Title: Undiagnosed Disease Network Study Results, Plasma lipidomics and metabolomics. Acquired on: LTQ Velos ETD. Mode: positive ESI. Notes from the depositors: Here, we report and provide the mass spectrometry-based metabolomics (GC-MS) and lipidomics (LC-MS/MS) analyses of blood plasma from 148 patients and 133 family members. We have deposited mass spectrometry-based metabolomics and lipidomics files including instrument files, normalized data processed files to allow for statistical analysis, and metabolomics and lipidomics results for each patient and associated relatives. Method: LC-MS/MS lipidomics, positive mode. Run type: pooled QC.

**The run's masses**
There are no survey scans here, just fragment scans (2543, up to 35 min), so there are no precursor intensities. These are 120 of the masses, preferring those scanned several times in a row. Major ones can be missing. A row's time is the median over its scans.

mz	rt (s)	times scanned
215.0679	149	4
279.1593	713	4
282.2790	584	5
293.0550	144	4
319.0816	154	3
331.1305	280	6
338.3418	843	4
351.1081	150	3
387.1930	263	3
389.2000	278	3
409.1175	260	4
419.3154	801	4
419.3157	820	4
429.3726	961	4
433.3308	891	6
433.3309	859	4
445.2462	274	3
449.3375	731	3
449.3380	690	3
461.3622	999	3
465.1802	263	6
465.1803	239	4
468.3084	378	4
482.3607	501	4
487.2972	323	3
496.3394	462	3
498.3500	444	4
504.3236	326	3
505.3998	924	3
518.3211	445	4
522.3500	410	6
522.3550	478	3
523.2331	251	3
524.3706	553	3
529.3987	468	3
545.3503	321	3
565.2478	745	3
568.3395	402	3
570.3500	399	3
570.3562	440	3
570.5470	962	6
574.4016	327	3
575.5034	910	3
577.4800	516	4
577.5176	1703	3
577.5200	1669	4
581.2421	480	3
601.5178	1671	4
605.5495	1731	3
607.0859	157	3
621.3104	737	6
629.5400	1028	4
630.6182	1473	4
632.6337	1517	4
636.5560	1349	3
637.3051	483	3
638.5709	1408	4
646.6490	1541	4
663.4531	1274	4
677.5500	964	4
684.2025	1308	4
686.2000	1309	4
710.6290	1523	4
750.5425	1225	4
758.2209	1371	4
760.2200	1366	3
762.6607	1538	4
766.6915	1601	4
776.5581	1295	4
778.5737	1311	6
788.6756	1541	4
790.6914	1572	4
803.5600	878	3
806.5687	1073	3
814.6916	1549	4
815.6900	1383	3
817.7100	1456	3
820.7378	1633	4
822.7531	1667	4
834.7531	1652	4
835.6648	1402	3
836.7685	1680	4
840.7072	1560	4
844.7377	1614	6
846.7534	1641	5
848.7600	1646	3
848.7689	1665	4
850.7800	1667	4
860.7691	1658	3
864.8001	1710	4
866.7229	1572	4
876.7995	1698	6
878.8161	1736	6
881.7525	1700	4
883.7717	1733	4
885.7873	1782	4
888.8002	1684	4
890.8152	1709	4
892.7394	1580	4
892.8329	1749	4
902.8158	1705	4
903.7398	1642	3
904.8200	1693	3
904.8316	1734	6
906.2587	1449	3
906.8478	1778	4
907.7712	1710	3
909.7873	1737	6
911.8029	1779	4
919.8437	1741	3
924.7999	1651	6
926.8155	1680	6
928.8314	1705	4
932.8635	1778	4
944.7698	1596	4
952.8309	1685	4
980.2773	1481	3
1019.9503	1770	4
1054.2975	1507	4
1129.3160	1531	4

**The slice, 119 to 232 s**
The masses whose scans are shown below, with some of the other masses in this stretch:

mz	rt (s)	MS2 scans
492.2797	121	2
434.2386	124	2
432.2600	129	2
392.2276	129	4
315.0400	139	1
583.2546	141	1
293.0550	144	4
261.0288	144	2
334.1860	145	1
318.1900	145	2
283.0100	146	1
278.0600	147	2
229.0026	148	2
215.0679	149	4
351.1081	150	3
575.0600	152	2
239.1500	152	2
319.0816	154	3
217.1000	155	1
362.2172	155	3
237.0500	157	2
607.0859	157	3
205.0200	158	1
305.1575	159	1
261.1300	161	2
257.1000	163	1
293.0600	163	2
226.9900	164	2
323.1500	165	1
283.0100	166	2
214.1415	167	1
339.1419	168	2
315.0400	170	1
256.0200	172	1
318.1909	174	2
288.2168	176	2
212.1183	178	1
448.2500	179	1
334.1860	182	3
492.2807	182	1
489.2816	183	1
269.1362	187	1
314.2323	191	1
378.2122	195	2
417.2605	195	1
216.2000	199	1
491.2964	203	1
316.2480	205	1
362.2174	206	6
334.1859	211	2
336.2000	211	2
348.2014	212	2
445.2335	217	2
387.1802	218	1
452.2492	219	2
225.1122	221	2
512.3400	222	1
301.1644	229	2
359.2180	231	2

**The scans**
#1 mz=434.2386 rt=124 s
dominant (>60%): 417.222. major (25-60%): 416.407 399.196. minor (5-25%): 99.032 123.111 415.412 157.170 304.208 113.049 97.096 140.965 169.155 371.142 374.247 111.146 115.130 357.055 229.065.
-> Ion formula probably C20H36NO9+. A better scan would help confirm this. Some main peaks are unassigned, so the spectrum may be mixed.

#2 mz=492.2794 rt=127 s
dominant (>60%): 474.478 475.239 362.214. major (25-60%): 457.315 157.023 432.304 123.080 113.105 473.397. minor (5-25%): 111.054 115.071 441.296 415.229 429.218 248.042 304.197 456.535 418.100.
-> Ion formula C23H42NO10+; adduct and structure open. A better scan would help confirm this.

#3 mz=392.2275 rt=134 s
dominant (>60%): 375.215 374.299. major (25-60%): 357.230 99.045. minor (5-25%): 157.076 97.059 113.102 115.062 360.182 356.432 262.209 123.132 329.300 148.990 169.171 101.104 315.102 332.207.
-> Ion formula probably C18H34NO8+. A better scan would help confirm this. Some main peaks are unassigned, so the spectrum may be mixed.

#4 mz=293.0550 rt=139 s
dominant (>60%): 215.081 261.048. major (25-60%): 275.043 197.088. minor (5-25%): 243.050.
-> Likely inorganic or metal-containing ion. A better scan would help confirm this. Estimated probability 0.78.

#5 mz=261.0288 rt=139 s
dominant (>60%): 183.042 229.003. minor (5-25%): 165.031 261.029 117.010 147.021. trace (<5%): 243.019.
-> Likely metal adduct ion. Estimated probability 0.72.

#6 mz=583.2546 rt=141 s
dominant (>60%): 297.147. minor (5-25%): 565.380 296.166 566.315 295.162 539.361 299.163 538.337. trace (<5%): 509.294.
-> Ion formula probably C33H35N4O6+. A better scan would help confirm this. Estimated probability 0.84.
Peaks: 295.162 = C10H23N4O6+; 297.147 = C17H19N3O2+•

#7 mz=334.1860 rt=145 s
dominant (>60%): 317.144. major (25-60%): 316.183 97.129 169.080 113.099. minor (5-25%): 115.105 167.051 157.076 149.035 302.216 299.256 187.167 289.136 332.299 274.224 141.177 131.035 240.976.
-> Small ions: 157.076 C10H9N2+.

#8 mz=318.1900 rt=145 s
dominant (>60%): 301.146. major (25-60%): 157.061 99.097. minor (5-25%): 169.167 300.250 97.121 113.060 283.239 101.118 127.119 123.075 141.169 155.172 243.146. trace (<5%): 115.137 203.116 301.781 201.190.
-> Ion formula C15H28NO6+; adduct and structure open. A better scan would help confirm this. Some main peaks are unassigned, so the spectrum may be mixed.

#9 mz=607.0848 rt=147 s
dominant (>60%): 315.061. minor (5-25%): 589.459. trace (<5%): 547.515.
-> Candidate ion formulas, none certain: C28H19N2O14+, score 0.16; C25H23N2O14S+, score 0.12.

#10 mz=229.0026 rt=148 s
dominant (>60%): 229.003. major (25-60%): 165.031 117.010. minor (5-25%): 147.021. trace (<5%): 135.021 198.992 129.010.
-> Ion formula probably C5H11O6P2+. Estimated probability 0.58.
Peaks: 135.021 = C4H8O3P+ (CH3O3P lost); 147.021 = C5H8O3P+ (H3O3P lost); 229.003 = C5H11O6P2+ (precursor)
Candidates for C5H10O6P2 [M+H]+, with the chance of each: OP1OCC2(CO1)COP(O)OC2: 0.36; OP(O)OCC12COP(OC1)OC2: 0.09; O=P(O)(O)CC12COP(OC1)OC2: 0.03; something else: 0.52

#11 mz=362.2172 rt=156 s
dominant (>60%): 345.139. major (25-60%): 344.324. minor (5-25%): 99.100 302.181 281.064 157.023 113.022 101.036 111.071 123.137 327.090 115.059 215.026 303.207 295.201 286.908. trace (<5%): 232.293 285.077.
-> Ion formula C17H32NO7+; adduct and structure open. A better scan would help confirm this.

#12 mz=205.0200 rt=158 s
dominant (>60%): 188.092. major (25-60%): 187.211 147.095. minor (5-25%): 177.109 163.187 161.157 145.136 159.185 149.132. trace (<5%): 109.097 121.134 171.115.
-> No annotation.

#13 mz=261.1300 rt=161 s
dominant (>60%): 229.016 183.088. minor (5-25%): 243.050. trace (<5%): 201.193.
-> Ion formula probably C10H22NaO6+. This ion alone may not settle the call.

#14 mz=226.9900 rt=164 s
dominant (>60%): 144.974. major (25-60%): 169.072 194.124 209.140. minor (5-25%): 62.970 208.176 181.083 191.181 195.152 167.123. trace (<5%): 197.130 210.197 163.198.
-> Likely inorganic or metal-containing ion. A better scan would help confirm this. Estimated probability 0.78.

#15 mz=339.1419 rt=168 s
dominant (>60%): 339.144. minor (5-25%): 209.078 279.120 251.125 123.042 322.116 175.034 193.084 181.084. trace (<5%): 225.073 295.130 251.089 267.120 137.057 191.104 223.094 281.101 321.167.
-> Precursor loses NH3 to 322.116, C2H4O2 to 279.120, C6H10O4 to 193.084.

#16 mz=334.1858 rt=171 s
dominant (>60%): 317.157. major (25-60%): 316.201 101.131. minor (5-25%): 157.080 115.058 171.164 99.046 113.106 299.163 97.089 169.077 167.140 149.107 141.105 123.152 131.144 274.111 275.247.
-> Ion formula C15H28NO7+; adduct and structure open. A better scan would help confirm this.

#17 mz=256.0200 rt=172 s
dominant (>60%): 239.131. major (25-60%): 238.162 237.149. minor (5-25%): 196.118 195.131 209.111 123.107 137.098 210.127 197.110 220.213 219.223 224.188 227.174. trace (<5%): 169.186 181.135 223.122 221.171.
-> Ion formula probably C9H10N3O2S2+. A better scan would help confirm this. Some main peaks are unassigned, so the spectrum may be mixed.

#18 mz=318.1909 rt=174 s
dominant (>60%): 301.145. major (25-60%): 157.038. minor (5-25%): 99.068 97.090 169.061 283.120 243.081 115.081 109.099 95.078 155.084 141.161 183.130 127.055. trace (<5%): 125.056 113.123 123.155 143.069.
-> Ion formula C15H28NO6+; adduct and structure open. A better scan would help confirm this. Some main peaks are unassigned, so the spectrum may be mixed.

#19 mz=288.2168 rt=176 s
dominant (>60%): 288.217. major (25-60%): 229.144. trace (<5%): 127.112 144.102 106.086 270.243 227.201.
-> Ion formula C15H30NO4+; adduct and structure open. Estimated probability 1.00.
Peaks: 106.086 = C4H12NO2+ (C11H18O2 lost); 127.112 = C8H15O+ (C7H15NO3 lost); 144.102 = C7H14NO2+ (C8H16O2 lost); 229.144 = C12H21O4+ (C3H9N lost); 288.217 = C15H30NO4+ (precursor)

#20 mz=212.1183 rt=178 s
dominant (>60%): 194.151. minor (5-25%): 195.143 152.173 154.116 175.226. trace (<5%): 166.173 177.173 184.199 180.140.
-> Ion formula probably C13H14N3+. A better scan would help confirm this.

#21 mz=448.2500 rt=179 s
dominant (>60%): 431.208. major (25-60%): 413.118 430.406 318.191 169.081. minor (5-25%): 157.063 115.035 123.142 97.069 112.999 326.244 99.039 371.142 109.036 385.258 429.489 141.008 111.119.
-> Not annotated.

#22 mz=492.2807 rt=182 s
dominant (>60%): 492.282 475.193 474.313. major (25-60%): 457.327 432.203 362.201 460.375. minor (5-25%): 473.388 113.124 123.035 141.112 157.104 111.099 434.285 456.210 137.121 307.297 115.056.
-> Ion formula probably C23H42NO10+. A better scan would help confirm this. Some main peaks are unassigned, so the spectrum may be mixed.

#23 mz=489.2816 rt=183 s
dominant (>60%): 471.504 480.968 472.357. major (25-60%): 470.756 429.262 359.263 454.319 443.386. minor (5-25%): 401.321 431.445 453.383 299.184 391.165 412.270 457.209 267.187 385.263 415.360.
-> Ion formula probably C26H42NaO7+. Some main peaks are unassigned, so the spectrum may be mixed.

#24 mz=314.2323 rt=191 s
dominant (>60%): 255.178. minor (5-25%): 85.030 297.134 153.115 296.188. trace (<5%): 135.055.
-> Ion formula C17H32NO4+; adduct and structure open. A better scan would help confirm this. Some main peaks are unassigned, so the spectrum may be mixed.

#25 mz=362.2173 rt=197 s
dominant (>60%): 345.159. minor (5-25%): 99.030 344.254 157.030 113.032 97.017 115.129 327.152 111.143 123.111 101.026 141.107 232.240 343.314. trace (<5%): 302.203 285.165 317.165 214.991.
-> Ion formula C17H32NO7+; adduct and structure open. A better scan would help confirm this.

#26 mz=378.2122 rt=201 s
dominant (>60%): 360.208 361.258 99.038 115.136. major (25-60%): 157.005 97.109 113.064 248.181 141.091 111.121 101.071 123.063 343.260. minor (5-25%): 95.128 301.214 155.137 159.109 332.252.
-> Ion formula probably C17H32NO8+. A better scan would help confirm this. Some main peaks are unassigned, so the spectrum may be mixed.

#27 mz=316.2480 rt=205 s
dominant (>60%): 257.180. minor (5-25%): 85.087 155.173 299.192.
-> Ion formula C17H34NO4+; adduct and structure open. A better scan would help confirm this.

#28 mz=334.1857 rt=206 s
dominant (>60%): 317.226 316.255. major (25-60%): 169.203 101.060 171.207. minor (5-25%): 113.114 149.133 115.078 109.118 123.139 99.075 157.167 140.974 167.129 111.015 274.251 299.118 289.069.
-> Ion formula C15H28NO7+; adduct and structure open. A better scan would help confirm this. Some main peaks are unassigned, so the spectrum may be mixed.

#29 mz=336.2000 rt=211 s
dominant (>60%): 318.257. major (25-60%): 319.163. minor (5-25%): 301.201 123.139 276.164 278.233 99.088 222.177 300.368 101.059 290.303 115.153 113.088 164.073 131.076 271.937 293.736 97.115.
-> Ion formula probably C15H30NO7+. A better scan would help confirm this.

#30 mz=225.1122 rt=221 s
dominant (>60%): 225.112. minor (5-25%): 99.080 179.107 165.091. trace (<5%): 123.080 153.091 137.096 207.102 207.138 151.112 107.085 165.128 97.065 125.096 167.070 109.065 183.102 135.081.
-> Ion C12H17O4+, likely [M+H]+ of C12H16O4; structure open. Estimated probability 0.96.
Peaks: 97.065 = C6H9O+ (C6H8O3 lost); 99.080 = C6H11O+ (C6H6O3 lost); 107.085 = C8H11+ (C4H6O4 lost); 109.065 = C7H9O+ (C5H8O3 lost); 123.080 = C8H11O+ (C4H6O3 lost); 125.096 = C8H13O+ (C4H4O3 lost); 135.081 = C9H11O+ (C3H6O3 lost); 137.096 = C9H13O+ (C3H4O3 lost); 151.112 = C10H15O+ (C2H2O3 lost); 153.091 = C9H13O2+ (C3H4O2 lost); 165.091 = C10H13O2+ (C2H4O2 lost); 167.070 = C9H11O3+ (C3H6O lost); 179.107 = C11H15O2+ (CH2O2 lost); 183.102 = C10H15O3+ (C2H2O lost); 207.102 = C12H15O3+ (H2O lost); 225.112 = C12H17O4+ (precursor)

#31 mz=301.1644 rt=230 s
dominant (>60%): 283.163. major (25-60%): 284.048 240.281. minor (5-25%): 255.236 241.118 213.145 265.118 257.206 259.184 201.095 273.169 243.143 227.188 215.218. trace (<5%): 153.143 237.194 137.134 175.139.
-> Ion formula probably C15H25O6+. This ion alone may not settle the call.

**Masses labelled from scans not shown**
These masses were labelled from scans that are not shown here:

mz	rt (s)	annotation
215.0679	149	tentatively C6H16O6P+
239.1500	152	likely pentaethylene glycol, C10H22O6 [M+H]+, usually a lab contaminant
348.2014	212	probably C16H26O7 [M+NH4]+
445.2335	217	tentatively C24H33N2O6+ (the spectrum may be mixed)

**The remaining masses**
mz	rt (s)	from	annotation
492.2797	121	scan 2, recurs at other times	probably C23H42NO10+ (perhaps background, or a peak's tail)
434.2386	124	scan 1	tentatively C20H36NO9+ (the spectrum may be mixed)
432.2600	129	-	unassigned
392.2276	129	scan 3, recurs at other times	tentatively C18H34NO8+ (the spectrum may be mixed) (perhaps background, or a peak's tail)
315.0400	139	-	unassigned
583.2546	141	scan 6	tentatively C33H35N4O6+
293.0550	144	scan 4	probably an inorganic or metal-containing ion
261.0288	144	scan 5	probably a metal adduct ion
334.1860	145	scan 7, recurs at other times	unassigned (perhaps background, or a peak's tail)
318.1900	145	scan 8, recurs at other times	probably C15H28NO6+ (the spectrum may be mixed) (perhaps background, or a peak's tail)
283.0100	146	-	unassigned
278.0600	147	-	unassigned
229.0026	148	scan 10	tentatively C5H11O6P2+
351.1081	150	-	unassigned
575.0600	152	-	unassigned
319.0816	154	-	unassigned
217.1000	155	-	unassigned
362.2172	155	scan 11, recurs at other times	probably C17H32NO7+ (perhaps background, or a peak's tail)
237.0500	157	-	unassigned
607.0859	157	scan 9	unassigned
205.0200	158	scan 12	unassigned
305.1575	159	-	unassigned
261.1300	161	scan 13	tentatively C10H22NaO6+
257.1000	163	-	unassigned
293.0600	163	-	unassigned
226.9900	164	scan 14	probably an inorganic or metal-containing ion
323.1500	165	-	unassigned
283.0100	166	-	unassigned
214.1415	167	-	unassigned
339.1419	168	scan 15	unassigned
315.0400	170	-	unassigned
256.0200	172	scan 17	tentatively C9H10N3O2S2+ (the spectrum may be mixed)
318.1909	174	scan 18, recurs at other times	probably C15H28NO6+ (the spectrum may be mixed) (perhaps background, or a peak's tail)
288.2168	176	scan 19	C15H30NO4+
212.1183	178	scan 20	tentatively C13H14N3+
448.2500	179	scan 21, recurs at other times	unassigned (perhaps background, or a peak's tail)
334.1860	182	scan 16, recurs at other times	probably C15H28NO7+ (perhaps background, or a peak's tail)
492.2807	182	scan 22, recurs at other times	tentatively C23H42NO10+ (the spectrum may be mixed) (perhaps background, or a peak's tail)
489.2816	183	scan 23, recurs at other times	tentatively C26H42NaO7+ (the spectrum may be mixed) (perhaps background, or a peak's tail)
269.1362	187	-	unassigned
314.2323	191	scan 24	probably C17H32NO4+ (the spectrum may be mixed)
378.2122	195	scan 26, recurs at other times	tentatively C17H32NO8+ (the spectrum may be mixed) (perhaps background, or a peak's tail)
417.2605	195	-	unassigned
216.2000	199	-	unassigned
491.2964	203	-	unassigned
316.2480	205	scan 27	probably C17H34NO4+
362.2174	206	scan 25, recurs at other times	probably C17H32NO7+ (perhaps background, or a peak's tail)
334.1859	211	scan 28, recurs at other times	probably C15H28NO7+ (the spectrum may be mixed) (perhaps background, or a peak's tail)
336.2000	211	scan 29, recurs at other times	tentatively C15H30NO7+ (perhaps background, or a peak's tail)
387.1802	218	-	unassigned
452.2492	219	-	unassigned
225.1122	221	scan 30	probably C12H16O4 [M+H]+
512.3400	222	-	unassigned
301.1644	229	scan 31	tentatively C15H25O6+
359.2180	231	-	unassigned